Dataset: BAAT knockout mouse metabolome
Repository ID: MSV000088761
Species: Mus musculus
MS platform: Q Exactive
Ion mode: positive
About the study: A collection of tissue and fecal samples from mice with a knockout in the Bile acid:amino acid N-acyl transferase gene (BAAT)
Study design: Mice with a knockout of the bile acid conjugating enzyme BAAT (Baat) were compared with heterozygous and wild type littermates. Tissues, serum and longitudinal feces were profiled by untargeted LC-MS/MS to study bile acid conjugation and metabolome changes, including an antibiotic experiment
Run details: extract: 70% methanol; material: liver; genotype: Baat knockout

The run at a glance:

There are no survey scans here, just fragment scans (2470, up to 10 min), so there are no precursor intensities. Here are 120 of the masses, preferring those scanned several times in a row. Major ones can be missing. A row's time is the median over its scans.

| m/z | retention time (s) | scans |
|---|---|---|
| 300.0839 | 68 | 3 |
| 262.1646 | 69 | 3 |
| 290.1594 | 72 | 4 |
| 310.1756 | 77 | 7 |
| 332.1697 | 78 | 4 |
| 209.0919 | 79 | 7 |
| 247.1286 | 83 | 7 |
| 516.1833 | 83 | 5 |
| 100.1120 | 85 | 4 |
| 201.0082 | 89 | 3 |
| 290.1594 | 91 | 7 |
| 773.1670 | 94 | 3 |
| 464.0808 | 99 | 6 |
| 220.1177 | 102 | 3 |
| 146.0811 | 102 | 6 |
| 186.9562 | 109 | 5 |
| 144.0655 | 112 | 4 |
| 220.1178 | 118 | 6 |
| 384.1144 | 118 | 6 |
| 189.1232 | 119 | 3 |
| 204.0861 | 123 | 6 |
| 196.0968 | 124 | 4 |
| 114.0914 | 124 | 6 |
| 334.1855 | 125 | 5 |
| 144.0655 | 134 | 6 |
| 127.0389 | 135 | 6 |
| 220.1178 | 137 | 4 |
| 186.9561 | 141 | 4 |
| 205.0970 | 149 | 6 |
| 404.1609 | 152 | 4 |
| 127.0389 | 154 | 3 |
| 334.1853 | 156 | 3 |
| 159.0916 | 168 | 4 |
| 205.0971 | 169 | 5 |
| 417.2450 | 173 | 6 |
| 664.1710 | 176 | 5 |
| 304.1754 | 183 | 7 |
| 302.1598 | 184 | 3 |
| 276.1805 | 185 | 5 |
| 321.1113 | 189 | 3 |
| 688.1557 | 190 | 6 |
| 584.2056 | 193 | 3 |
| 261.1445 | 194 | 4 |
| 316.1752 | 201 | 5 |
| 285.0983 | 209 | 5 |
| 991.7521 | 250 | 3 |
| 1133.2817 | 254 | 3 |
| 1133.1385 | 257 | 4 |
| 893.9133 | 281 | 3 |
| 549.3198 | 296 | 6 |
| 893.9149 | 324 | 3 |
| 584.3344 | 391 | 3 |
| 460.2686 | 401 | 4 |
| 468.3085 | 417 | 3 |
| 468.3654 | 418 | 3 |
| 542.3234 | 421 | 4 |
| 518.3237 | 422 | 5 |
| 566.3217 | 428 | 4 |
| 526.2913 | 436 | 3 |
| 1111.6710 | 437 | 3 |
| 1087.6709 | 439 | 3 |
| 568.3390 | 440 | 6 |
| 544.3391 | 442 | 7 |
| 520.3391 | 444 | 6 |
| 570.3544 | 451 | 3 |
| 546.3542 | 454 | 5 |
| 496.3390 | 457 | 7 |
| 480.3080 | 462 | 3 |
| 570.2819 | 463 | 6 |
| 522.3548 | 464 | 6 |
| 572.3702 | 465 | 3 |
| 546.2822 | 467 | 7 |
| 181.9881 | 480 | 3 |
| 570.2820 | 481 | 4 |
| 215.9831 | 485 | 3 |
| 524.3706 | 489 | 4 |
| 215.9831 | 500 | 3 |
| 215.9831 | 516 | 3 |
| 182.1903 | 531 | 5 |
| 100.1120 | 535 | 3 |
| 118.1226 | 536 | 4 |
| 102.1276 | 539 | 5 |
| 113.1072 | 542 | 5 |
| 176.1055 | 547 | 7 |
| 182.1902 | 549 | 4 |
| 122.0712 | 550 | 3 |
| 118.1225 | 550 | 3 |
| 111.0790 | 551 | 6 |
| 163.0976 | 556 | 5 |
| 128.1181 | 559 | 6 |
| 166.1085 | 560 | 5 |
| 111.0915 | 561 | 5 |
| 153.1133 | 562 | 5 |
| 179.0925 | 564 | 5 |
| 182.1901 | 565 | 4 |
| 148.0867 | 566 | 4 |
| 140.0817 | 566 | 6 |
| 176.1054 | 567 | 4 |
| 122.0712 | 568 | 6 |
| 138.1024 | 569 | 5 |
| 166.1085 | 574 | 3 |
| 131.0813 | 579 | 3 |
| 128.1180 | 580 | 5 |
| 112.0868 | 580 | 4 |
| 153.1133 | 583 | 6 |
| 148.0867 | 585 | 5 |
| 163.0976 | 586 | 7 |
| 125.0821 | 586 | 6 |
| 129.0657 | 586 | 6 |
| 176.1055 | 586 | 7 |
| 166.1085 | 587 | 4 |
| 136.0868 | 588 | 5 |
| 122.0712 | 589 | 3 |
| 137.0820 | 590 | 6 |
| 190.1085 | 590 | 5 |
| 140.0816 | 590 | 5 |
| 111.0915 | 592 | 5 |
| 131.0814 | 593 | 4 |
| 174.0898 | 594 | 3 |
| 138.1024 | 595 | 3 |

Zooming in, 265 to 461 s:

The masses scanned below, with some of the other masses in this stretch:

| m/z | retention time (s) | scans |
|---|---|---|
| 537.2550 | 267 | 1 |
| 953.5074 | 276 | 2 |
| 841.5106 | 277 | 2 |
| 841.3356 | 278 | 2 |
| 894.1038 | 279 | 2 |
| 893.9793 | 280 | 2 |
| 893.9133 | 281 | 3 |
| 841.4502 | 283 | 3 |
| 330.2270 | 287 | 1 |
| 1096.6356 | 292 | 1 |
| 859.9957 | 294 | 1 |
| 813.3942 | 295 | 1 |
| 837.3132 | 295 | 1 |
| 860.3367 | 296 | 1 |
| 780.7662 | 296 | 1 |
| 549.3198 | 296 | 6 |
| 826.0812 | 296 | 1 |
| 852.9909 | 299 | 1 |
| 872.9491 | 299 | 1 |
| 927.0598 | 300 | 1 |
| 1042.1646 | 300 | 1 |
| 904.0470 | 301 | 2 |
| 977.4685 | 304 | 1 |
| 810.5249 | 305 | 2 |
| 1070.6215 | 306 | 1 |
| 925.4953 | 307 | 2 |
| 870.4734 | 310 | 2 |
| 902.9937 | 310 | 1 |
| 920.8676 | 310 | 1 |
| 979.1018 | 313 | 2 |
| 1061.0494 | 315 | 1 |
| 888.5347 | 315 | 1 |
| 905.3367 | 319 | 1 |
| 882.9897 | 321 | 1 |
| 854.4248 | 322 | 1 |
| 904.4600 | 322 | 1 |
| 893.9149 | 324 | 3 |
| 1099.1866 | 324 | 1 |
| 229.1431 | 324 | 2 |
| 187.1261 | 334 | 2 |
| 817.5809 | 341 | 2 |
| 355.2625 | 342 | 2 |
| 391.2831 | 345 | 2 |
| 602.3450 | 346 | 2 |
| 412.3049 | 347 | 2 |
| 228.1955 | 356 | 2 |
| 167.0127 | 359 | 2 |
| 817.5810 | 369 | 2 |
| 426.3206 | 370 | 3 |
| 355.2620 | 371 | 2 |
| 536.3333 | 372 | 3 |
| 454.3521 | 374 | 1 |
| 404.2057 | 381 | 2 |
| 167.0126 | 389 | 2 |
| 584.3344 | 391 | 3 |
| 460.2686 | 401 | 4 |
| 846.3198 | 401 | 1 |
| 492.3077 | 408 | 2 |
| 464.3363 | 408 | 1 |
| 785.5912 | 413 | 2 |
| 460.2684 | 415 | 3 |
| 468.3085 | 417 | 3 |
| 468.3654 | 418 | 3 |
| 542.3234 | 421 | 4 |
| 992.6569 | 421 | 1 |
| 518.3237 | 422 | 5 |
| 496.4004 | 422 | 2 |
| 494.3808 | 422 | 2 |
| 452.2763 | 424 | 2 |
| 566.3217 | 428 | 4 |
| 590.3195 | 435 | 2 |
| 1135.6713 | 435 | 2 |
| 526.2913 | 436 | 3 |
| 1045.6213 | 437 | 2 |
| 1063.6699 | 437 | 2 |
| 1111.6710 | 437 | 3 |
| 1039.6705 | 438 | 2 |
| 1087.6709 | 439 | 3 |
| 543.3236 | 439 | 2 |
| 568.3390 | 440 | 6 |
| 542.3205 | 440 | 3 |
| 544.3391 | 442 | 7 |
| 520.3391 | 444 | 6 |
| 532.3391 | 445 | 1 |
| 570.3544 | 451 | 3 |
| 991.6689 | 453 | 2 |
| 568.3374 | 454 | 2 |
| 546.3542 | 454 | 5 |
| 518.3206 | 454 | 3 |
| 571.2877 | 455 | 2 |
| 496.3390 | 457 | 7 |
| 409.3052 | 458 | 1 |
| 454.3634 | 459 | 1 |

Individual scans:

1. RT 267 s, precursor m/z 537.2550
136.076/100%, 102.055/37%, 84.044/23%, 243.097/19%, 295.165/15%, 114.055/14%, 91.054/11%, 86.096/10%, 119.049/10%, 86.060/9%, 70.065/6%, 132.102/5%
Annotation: Likely formula C25H36N4O9 ([M+H]+, ion C25H37N4O9+). (p = 1.00). Likely class: Polypeptides.
Peaks:
  70.065 C4H8N+
  84.044 C4H6NO+
  86.060 C4H8NO+
  86.096 C5H12N+
  91.054 C7H7+
  102.055 C4H8NO2+
  114.055 C5H8NO2+
  119.049 C8H7O+
  132.102 C6H14NO2+
  136.076 C8H10NO+
  243.097 C10H15N2O5+
  295.165 C15H23N2O4+

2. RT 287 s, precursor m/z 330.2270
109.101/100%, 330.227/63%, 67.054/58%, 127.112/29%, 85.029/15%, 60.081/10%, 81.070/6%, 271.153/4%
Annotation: The ion is C17H32NO5+. (p = 1.00).
Peaks:
  60.081 C3H10N+
  67.054 C5H7+
  81.070 C6H9+
  85.029 C4H5O2+
  109.101 C8H13+
  127.112 C8H15O+
  271.153 C14H23O5+
  330.227 precursor

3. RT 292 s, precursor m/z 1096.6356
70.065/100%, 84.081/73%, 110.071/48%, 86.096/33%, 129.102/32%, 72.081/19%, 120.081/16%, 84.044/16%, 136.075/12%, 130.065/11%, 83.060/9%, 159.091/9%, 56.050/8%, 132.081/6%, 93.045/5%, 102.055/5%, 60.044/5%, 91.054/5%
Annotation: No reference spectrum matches. No confident formula. Fragments with one fitting formula: 159.091 C10H11N2+, 136.075 C8H10NO+, 132.081 C9H10N+, 130.065 C9H8N+, 129.102 C6H13N2O+, 120.081 C8H10N+, 110.071 C5H8N3+, 102.055 C4H8NO2+, 93.045 C5H5N2+, 86.096 C5H12N+, 84.081 C5H10N+, 84.044 C4H6NO+, 83.060 C4H7N2+, 72.081 C4H10N+, 70.065 C4H8N+, 56.050 C3H6N+.

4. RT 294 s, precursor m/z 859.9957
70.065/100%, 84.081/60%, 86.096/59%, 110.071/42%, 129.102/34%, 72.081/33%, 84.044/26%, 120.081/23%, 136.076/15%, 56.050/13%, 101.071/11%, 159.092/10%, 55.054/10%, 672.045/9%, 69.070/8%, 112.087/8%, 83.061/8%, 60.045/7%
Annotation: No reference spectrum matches. No confident formula. Fragments with one fitting formula: 159.092 C10H11N2+, 136.076 C8H10NO+, 129.102 C6H13N2O+, 120.081 C8H10N+, 112.087 C5H10N3+, 110.071 C5H8N3+, 101.071 C4H9N2O+, 86.096 C5H12N+, 84.081 C5H10N+, 84.044 C4H6NO+, 83.061 C4H7N2+, 72.081 C4H10N+, 70.065 C4H8N+, 69.070 C5H9+, 60.045 C2H6NO+, 56.050 C3H6N+, 55.054 C4H7+.

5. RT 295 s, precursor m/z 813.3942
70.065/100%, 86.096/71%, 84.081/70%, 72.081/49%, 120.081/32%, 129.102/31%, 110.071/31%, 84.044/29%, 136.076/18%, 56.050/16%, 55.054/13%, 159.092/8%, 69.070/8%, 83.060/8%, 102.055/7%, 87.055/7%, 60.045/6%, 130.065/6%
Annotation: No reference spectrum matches. No confident formula. Fragments with one fitting formula: 159.092 C10H11N2+, 136.076 C8H10NO+, 130.065 C9H8N+, 129.102 C6H13N2O+, 120.081 C8H10N+, 110.071 C5H8N3+, 102.055 C4H8NO2+, 87.055 C3H7N2O+, 86.096 C5H12N+, 84.081 C5H10N+, 84.044 C4H6NO+, 83.060 C4H7N2+, 72.081 C4H10N+, 70.065 C4H8N+, 69.070 C5H9+, 60.045 C2H6NO+, 56.050 C3H6N+, 55.054 C4H7+.

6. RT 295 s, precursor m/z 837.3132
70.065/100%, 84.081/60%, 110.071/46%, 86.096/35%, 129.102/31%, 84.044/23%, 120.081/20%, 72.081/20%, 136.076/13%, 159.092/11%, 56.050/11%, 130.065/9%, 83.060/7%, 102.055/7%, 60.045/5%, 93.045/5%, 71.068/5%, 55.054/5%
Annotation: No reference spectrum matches. No confident formula. Fragments with one fitting formula: 159.092 C10H11N2+, 136.076 C8H10NO+, 130.065 C9H8N+, 129.102 C6H13N2O+, 120.081 C8H10N+, 110.071 C5H8N3+, 102.055 C4H8NO2+, 93.045 C5H5N2+, 86.096 C5H12N+, 84.081 C5H10N+, 84.044 C4H6NO+, 83.060 C4H7N2+, 72.081 C4H10N+, 70.065 C4H8N+, 60.045 C2H6NO+, 56.050 C3H6N+.

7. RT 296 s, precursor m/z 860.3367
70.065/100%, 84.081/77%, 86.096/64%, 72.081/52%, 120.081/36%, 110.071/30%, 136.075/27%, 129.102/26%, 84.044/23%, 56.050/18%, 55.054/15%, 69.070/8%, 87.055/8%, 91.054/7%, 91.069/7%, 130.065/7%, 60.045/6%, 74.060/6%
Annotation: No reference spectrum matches. No confident formula. Fragments with one fitting formula: 136.075 C8H10NO+, 130.065 C9H8N+, 129.102 C6H13N2O+, 120.081 C8H10N+, 110.071 C5H8N3+, 91.054 C7H7+, 87.055 C3H7N2O+, 86.096 C5H12N+, 84.081 C5H10N+, 84.044 C4H6NO+, 74.060 C3H8NO+, 72.081 C4H10N+, 70.065 C4H8N+, 69.070 C5H9+, 60.045 C2H6NO+, 56.050 C3H6N+, 55.054 C4H7+.

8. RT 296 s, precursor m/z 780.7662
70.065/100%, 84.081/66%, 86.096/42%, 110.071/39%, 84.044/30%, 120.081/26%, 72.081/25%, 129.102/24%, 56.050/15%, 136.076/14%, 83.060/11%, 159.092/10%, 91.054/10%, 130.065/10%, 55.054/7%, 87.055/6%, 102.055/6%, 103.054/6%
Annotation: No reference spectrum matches. No confident formula. Fragments with one fitting formula: 159.092 C10H11N2+, 136.076 C8H10NO+, 130.065 C9H8N+, 129.102 C6H13N2O+, 120.081 C8H10N+, 110.071 C5H8N3+, 103.054 C8H7+, 102.055 C4H8NO2+, 91.054 C7H7+, 87.055 C3H7N2O+, 86.096 C5H12N+, 84.081 C5H10N+, 84.044 C4H6NO+, 83.060 C4H7N2+, 72.081 C4H10N+, 70.065 C4H8N+, 56.050 C3H6N+, 55.054 C4H7+.

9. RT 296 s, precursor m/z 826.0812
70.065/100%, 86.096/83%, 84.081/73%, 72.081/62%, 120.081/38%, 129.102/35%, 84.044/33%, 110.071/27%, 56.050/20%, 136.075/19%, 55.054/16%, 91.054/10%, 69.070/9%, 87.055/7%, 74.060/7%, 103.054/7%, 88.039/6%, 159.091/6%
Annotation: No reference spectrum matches. No confident formula. Fragments with one fitting formula: 136.075 C8H10NO+, 129.102 C6H13N2O+, 120.081 C8H10N+, 110.071 C5H8N3+, 103.054 C8H7+, 91.054 C7H7+, 88.039 C3H6NO2+, 87.055 C3H7N2O+, 86.096 C5H12N+, 84.081 C5H10N+, 84.044 C4H6NO+, 74.060 C3H8NO+, 72.081 C4H10N+, 70.065 C4H8N+, 69.070 C5H9+, 56.050 C3H6N+, 55.054 C4H7+.

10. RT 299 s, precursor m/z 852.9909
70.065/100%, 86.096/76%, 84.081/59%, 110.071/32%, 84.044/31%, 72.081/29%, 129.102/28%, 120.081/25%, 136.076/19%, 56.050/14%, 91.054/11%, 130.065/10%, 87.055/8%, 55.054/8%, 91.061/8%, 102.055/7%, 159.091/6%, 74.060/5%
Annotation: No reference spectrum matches. No confident formula. Fragments with one fitting formula: 159.091 C10H11N2+, 136.076 C8H10NO+, 130.065 C9H8N+, 129.102 C6H13N2O+, 120.081 C8H10N+, 110.071 C5H8N3+, 102.055 C4H8NO2+, 91.054 C7H7+, 87.055 C3H7N2O+, 86.096 C5H12N+, 84.081 C5H10N+, 84.044 C4H6NO+, 74.060 C3H8NO+, 72.081 C4H10N+, 70.065 C4H8N+, 56.050 C3H6N+, 55.054 C4H7+.

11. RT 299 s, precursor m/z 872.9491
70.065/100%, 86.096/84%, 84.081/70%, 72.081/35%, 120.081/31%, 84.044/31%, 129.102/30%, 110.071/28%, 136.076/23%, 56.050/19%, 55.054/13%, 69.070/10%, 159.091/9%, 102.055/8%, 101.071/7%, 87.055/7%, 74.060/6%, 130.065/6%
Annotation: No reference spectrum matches. No confident formula. Fragments with one fitting formula: 159.091 C10H11N2+, 136.076 C8H10NO+, 130.065 C9H8N+, 129.102 C6H13N2O+, 120.081 C8H10N+, 110.071 C5H8N3+, 102.055 C4H8NO2+, 101.071 C4H9N2O+, 87.055 C3H7N2O+, 86.096 C5H12N+, 84.081 C5H10N+, 84.044 C4H6NO+, 74.060 C3H8NO+, 72.081 C4H10N+, 70.065 C4H8N+, 69.070 C5H9+, 56.050 C3H6N+, 55.054 C4H7+.

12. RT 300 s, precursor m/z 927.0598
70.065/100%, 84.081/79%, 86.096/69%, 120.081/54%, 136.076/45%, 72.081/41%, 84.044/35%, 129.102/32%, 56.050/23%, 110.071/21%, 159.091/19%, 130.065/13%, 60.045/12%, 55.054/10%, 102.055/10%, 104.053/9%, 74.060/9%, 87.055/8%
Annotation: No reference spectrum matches. No confident formula. Fragments with one fitting formula: 159.091 C10H11N2+, 136.076 C8H10NO+, 130.065 C9H8N+, 129.102 C6H13N2O+, 120.081 C8H10N+, 110.071 C5H8N3+, 102.055 C4H8NO2+, 87.055 C3H7N2O+, 86.096 C5H12N+, 84.081 C5H10N+, 84.044 C4H6NO+, 74.060 C3H8NO+, 72.081 C4H10N+, 70.065 C4H8N+, 60.045 C2H6NO+, 56.050 C3H6N+, 55.054 C4H7+.

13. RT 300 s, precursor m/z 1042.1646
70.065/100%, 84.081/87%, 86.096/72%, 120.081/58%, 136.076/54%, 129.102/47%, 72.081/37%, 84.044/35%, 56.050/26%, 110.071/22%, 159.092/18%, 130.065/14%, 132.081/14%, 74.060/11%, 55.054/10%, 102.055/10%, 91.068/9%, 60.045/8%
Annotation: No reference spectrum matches. No confident formula. Fragments with one fitting formula: 159.092 C10H11N2+, 136.076 C8H10NO+, 132.081 C9H10N+, 130.065 C9H8N+, 129.102 C6H13N2O+, 120.081 C8H10N+, 110.071 C5H8N3+, 102.055 C4H8NO2+, 86.096 C5H12N+, 84.081 C5H10N+, 84.044 C4H6NO+, 74.060 C3H8NO+, 72.081 C4H10N+, 70.065 C4H8N+, 60.045 C2H6NO+, 56.050 C3H6N+, 55.054 C4H7+.

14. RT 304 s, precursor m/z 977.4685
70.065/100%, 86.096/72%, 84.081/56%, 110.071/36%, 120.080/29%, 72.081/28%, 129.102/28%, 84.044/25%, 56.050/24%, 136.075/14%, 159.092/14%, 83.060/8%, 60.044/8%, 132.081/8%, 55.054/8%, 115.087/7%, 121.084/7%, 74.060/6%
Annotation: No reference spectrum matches. No confident formula. Fragments with one fitting formula: 159.092 C10H11N2+, 136.075 C8H10NO+, 132.081 C9H10N+, 129.102 C6H13N2O+, 120.080 C8H10N+, 115.087 C5H11N2O+, 110.071 C5H8N3+, 86.096 C5H12N+, 84.081 C5H10N+, 84.044 C4H6NO+, 83.060 C4H7N2+, 74.060 C3H8NO+, 72.081 C4H10N+, 70.065 C4H8N+, 60.044 C2H6NO+, 56.050 C3H6N+, 55.054 C4H7+.

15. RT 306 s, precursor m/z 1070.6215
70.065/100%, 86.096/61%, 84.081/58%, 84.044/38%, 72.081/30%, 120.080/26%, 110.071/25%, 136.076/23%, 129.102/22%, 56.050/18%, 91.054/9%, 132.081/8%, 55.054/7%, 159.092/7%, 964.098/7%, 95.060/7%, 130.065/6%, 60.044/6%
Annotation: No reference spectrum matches. No confident formula. Fragments with one fitting formula: 159.092 C10H11N2+, 136.076 C8H10NO+, 132.081 C9H10N+, 130.065 C9H8N+, 120.080 C8H10N+, 110.071 C5H8N3+, 95.060 C5H7N2+, 91.054 C7H7+, 86.096 C5H12N+, 84.081 C5H10N+, 84.044 C4H6NO+, 72.081 C4H10N+, 70.065 C4H8N+, 60.044 C2H6NO+, 56.050 C3H6N+, 55.054 C4H7+.

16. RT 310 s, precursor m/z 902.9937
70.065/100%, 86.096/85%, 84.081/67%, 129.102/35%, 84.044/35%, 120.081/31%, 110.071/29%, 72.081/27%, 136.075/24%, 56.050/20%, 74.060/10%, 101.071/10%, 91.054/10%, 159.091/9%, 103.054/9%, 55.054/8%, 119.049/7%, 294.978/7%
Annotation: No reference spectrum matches. No confident formula. Fragments with one fitting formula: 159.091 C10H11N2+, 136.075 C8H10NO+, 129.102 C6H13N2O+, 120.081 C8H10N+, 110.071 C5H8N3+, 103.054 C8H7+, 101.071 C4H9N2O+, 91.054 C7H7+, 86.096 C5H12N+, 84.081 C5H10N+, 84.044 C4H6NO+, 74.060 C3H8NO+, 72.081 C4H10N+, 70.065 C4H8N+, 56.050 C3H6N+, 55.054 C4H7+.

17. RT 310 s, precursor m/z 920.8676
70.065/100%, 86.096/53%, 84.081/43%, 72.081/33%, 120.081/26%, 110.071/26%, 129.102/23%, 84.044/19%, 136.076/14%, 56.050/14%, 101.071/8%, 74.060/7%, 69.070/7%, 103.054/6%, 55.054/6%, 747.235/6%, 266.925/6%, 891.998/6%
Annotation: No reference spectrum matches. No confident formula. Fragments with one fitting formula: 136.076 C8H10NO+, 129.102 C6H13N2O+, 120.081 C8H10N+, 110.071 C5H8N3+, 103.054 C8H7+, 101.071 C4H9N2O+, 86.096 C5H12N+, 84.081 C5H10N+, 84.044 C4H6NO+, 74.060 C3H8NO+, 72.081 C4H10N+, 70.065 C4H8N+, 69.070 C5H9+, 56.050 C3H6N+, 55.054 C4H7+.

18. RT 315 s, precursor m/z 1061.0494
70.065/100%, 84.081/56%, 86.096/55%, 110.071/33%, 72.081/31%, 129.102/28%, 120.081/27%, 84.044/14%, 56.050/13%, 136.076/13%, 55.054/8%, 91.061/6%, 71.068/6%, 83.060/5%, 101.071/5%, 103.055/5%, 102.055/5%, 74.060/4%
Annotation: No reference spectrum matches. No confident formula. Fragments with one fitting formula: 136.076 C8H10NO+, 129.102 C6H13N2O+, 120.081 C8H10N+, 110.071 C5H8N3+, 101.071 C4H9N2O+, 86.096 C5H12N+, 84.081 C5H10N+, 84.044 C4H6NO+, 83.060 C4H7N2+, 72.081 C4H10N+, 70.065 C4H8N+, 56.050 C3H6N+, 55.054 C4H7+.

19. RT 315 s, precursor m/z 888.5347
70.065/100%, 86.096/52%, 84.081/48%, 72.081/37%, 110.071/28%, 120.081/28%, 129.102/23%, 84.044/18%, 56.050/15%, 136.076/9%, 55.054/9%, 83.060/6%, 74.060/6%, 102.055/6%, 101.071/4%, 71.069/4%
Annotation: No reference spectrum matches. No confident formula. Fragments with one fitting formula: 136.076 C8H10NO+, 129.102 C6H13N2O+, 120.081 C8H10N+, 110.071 C5H8N3+, 102.055 C4H8NO2+, 86.096 C5H12N+, 84.081 C5H10N+, 84.044 C4H6NO+, 83.060 C4H7N2+, 74.060 C3H8NO+, 72.081 C4H10N+, 70.065 C4H8N+, 56.050 C3H6N+, 55.054 C4H7+.

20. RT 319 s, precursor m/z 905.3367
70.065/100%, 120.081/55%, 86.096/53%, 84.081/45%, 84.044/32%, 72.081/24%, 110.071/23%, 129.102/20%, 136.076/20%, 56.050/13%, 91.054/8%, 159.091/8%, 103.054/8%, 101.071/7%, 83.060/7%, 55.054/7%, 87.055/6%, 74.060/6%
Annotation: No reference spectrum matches. No confident formula. Fragments with one fitting formula: 159.091 C10H11N2+, 136.076 C8H10NO+, 129.102 C6H13N2O+, 120.081 C8H10N+, 110.071 C5H8N3+, 103.054 C8H7+, 101.071 C4H9N2O+, 91.054 C7H7+, 87.055 C3H7N2O+, 86.096 C5H12N+, 84.081 C5H10N+, 84.044 C4H6NO+, 83.060 C4H7N2+, 74.060 C3H8NO+, 72.081 C4H10N+, 70.065 C4H8N+, 56.050 C3H6N+, 55.054 C4H7+.

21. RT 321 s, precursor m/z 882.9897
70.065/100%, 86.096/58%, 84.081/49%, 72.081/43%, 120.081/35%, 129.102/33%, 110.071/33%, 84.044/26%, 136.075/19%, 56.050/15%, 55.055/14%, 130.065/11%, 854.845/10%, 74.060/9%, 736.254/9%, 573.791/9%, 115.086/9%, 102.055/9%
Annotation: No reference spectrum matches. No confident formula. Fragments with one fitting formula: 136.075 C8H10NO+, 130.065 C9H8N+, 129.102 C6H13N2O+, 120.081 C8H10N+, 115.086 C5H11N2O+, 110.071 C5H8N3+, 102.055 C4H8NO2+, 86.096 C5H12N+, 84.081 C5H10N+, 84.044 C4H6NO+, 74.060 C3H8NO+, 72.081 C4H10N+, 70.065 C4H8N+, 56.050 C3H6N+, 55.055 C4H7+.

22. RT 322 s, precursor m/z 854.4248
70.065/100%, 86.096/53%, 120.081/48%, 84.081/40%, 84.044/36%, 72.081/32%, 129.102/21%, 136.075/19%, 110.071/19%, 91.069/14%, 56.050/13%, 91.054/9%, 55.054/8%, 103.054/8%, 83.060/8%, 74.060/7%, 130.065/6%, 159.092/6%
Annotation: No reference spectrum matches. No confident formula. Fragments with one fitting formula: 159.092 C10H11N2+, 136.075 C8H10NO+, 130.065 C9H8N+, 129.102 C6H13N2O+, 120.081 C8H10N+, 110.071 C5H8N3+, 103.054 C8H7+, 91.054 C7H7+, 86.096 C5H12N+, 84.081 C5H10N+, 84.044 C4H6NO+, 83.060 C4H7N2+, 74.060 C3H8NO+, 72.081 C4H10N+, 70.065 C4H8N+, 56.050 C3H6N+, 55.054 C4H7+.

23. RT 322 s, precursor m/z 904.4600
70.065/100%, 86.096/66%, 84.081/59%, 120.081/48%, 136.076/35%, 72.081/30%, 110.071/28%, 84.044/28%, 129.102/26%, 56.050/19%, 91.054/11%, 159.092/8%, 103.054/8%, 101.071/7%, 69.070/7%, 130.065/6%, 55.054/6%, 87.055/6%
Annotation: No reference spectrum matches. No confident formula. Fragments with one fitting formula: 159.092 C10H11N2+, 136.076 C8H10NO+, 130.065 C9H8N+, 129.102 C6H13N2O+, 120.081 C8H10N+, 110.071 C5H8N3+, 103.054 C8H7+, 101.071 C4H9N2O+, 91.054 C7H7+, 87.055 C3H7N2O+, 86.096 C5H12N+, 84.081 C5H10N+, 84.044 C4H6NO+, 72.081 C4H10N+, 70.065 C4H8N+, 69.070 C5H9+, 56.050 C3H6N+, 55.054 C4H7+.

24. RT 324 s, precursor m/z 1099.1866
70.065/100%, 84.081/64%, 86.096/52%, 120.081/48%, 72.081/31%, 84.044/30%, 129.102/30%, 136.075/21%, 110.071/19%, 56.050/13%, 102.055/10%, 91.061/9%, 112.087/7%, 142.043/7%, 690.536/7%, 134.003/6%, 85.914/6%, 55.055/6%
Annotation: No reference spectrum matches. No confident formula. Fragments with one fitting formula: 136.075 C8H10NO+, 129.102 C6H13N2O+, 120.081 C8H10N+, 112.087 C5H10N3+, 110.071 C5H8N3+, 102.055 C4H8NO2+, 86.096 C5H12N+, 84.081 C5H10N+, 84.044 C4H6NO+, 72.081 C4H10N+, 70.065 C4H8N+, 56.050 C3H6N+, 55.055 C4H7+.

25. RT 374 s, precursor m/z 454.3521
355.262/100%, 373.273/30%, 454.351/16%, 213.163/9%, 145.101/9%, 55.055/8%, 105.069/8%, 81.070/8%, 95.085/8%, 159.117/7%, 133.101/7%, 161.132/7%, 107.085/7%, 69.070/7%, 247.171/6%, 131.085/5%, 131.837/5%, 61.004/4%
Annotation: The ion is C26H48NO5+. (p = 0.99). Likely class: Steroids and steroid derivatives.
Peaks:
  55.055 C4H7+
  69.070 C5H9+
  81.070 C6H9+
  95.085 C7H11+
  105.069 C8H9+
  107.085 C8H11+
  131.085 C10H11+
  133.101 C10H13+
  145.101 C11H13+
  159.117 C12H15+
  161.132 C12H17+
  213.163 C16H21+
  355.262 C24H35O2+
  373.273 C24H37O3+
  454.351 precursor

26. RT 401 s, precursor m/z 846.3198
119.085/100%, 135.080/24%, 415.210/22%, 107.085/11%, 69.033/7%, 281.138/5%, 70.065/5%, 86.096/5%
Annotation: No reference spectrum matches. No confident formula. Fragments with one fitting formula: 135.080 C9H11O+, 119.085 C9H11+, 107.085 C8H11+, 69.033 C4H5O+.

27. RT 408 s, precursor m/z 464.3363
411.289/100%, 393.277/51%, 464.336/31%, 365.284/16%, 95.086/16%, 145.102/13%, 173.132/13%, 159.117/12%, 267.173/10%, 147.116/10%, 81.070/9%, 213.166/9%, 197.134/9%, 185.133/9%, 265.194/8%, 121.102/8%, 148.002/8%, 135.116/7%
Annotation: The ion is C27H46NO5+. (p = 0.99).
Peaks:
  81.070 C6H9+
  95.086 C7H11+
  121.102 C9H13+
  135.116 C10H15+
  145.102 C11H13+
  147.116 C11H15+
  159.117 C12H15+
  173.132 C13H17+
  185.133 C14H17+
  365.284 C26H37O+
  393.277 C27H37O2+
  411.289 C27H39O3+
  464.336 precursor

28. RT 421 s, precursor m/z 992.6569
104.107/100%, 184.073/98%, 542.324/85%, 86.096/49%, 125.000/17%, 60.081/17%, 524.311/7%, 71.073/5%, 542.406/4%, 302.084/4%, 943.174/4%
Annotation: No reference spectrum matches. No confident formula. Fragments with one fitting formula: 104.107 C5H14NO+, 86.096 C5H12N+, 60.081 C3H10N+.

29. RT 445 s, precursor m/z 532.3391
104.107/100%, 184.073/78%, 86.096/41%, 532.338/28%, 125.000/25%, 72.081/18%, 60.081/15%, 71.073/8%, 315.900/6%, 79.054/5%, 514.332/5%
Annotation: Fragments are those of a lysophosphatidylcholine. Mass fits LPC 19:3, C27H50NO7P, as [M+H]+. Double-bond position and branching are not determined.
Peaks:
  60.081 C3H10N+
  72.081 C4H10N+
  79.054 C6H7+
  86.096 C5H12N+
  104.107 C5H14NO+
  125.000 C2H6O4P+
  184.073 C5H15NO4P+
  532.338 precursor

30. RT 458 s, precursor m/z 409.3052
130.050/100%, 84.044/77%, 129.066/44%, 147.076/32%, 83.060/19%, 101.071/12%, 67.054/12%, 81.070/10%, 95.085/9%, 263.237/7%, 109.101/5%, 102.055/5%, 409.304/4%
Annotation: The ion is C23H41N2O4+. (p = 1.00).
Peaks:
  67.054 C5H7+
  81.070 C6H9+
  83.060 C4H7N2+
  84.044 C4H6NO+
  95.085 C7H11+
  101.071 C4H9N2O+
  102.055 C4H8NO2+
  109.101 C8H13+
  129.066 C5H9N2O2+
  130.050 C5H8NO3+
  147.076 C5H11N2O3+
  263.237 C18H31O+
  409.304 precursor

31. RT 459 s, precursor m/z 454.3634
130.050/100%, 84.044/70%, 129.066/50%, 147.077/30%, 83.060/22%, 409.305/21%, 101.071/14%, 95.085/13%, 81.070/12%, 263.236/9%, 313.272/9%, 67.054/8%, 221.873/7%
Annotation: Likely formula C25H44N2O4 ([M+NH4]+, ion C25H48N3O4+). (p = 0.90). Likely class: Carboxylic acids and derivatives.
Peaks:
  67.054 C5H7+
  81.070 C6H9+
  83.060 C4H7N2+
  84.044 C4H6NO+
  95.085 C7H11+
  101.071 C4H9N2O+
  129.066 C5H9N2O2+
  130.050 C5H8NO3+
  147.077 C5H11N2O3+
  263.236 C18H31O+
  409.305 C23H41N2O4+

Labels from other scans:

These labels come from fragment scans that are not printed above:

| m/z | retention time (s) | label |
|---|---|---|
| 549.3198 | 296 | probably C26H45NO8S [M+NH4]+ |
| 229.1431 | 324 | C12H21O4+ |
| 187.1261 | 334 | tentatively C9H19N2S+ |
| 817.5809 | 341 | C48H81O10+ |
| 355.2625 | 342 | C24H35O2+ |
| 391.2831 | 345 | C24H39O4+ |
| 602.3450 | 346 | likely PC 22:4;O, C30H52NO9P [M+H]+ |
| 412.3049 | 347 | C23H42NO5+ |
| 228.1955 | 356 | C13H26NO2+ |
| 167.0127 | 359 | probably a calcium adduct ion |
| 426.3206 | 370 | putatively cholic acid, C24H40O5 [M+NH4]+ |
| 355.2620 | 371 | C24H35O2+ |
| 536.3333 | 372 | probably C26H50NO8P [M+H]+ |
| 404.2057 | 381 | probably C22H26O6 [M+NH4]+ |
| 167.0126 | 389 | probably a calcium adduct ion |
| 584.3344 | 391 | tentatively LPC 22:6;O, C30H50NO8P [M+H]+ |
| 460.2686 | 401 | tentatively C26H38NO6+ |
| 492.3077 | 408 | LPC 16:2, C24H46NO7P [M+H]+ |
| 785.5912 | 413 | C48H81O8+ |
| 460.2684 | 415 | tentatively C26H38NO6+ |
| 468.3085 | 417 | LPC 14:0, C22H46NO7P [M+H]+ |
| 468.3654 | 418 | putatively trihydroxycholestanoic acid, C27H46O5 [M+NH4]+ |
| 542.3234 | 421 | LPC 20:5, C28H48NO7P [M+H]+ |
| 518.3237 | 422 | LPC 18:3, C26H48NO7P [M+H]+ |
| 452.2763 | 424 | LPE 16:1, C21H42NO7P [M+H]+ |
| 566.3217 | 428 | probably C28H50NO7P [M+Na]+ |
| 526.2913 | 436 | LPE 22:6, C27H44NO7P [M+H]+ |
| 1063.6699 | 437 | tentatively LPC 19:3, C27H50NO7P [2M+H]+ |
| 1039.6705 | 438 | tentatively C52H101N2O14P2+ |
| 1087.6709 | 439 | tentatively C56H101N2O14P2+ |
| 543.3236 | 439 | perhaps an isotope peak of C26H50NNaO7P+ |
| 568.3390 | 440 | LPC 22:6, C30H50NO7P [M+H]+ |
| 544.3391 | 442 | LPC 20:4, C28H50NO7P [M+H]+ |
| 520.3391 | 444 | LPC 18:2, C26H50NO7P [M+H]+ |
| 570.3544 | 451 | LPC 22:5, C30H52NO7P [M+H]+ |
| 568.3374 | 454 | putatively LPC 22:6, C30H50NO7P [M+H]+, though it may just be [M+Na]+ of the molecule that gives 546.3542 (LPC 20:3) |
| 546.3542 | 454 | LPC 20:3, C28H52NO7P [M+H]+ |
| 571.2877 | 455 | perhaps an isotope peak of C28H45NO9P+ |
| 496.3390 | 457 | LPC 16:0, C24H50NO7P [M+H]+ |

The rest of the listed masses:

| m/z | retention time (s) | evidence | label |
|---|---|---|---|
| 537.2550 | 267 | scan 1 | probably C25H36N4O9 [M+H]+ |
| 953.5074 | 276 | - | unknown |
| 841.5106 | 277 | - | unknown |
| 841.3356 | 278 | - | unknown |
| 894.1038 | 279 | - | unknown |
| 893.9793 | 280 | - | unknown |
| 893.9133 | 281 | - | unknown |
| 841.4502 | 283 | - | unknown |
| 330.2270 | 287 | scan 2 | C17H32NO5+ |
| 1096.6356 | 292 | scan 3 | unknown |
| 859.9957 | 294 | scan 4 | unknown |
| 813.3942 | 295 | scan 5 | unknown |
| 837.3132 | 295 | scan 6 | unknown |
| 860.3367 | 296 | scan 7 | unknown |
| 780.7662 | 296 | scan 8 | unknown |
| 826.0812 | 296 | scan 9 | unknown |
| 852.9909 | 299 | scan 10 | unknown |
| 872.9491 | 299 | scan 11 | unknown |
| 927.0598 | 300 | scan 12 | unknown |
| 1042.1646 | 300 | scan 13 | unknown |
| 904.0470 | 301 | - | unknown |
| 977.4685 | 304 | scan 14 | unknown |
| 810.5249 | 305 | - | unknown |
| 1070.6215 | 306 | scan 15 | unknown |
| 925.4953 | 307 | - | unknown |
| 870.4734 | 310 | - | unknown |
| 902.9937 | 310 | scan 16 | unknown |
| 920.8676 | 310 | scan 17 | unknown |
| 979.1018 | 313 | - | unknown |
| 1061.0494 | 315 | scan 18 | unknown |
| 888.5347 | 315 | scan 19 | unknown |
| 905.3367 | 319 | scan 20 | unknown |
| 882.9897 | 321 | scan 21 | unknown |
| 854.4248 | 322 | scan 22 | unknown |
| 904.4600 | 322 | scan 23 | unknown |
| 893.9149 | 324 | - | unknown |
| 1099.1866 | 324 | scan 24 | unknown |
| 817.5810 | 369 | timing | probably [2M+H]+ of the molecule that gives 426.3206 (putatively cholic acid) |
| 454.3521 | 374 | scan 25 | C26H48NO5+ |
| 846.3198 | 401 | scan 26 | unknown |
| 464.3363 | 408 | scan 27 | C27H46NO5+ |
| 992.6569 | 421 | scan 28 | unknown |
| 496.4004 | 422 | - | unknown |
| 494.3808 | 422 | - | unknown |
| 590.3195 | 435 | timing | probably [M+Na]+ of the molecule that gives 568.3390 (LPC 22:6) |
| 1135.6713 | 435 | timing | probably [2M+H]+ of the molecule that gives 568.3390 (LPC 22:6) |
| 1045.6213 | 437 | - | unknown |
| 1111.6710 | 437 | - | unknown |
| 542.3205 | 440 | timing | probably [M+Na]+ of the molecule that gives 520.3391 (LPC 18:2) |
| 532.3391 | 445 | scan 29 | LPC 19:3, C27H50NO7P [M+H]+ |
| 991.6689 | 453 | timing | probably [2M+H]+ of the molecule that gives 496.3390 (LPC 16:0) |
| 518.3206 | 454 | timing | probably [M+Na]+ of the molecule that gives 496.3390 (LPC 16:0) |
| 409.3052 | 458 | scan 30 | C23H41N2O4+ |
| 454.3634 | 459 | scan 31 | probably C25H44N2O4 [M+NH4]+ |

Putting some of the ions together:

- At 370 s, 2 masses probably come from one molecule, putatively cholic acid (C24H40O5): 426.3206 [M+NH4]+ and 817.5810 [2M+H]+.
- At 440 s, 3 masses probably come from one molecule, LPC 22:6 (C30H50NO7P): 568.3390 [M+H]+, 590.3195 [M+Na]+ and 1135.6713 [2M+H]+.
- At 444 s, 2 masses probably come from one molecule, LPC 18:2 (C26H50NO7P): 520.3391 [M+H]+ and 542.3205 [M+Na]+.
- At 457 s, 3 masses probably come from one molecule, LPC 16:0 (C24H50NO7P): 496.3390 [M+H]+, 518.3206 [M+Na]+ and 991.6689 [2M+H]+.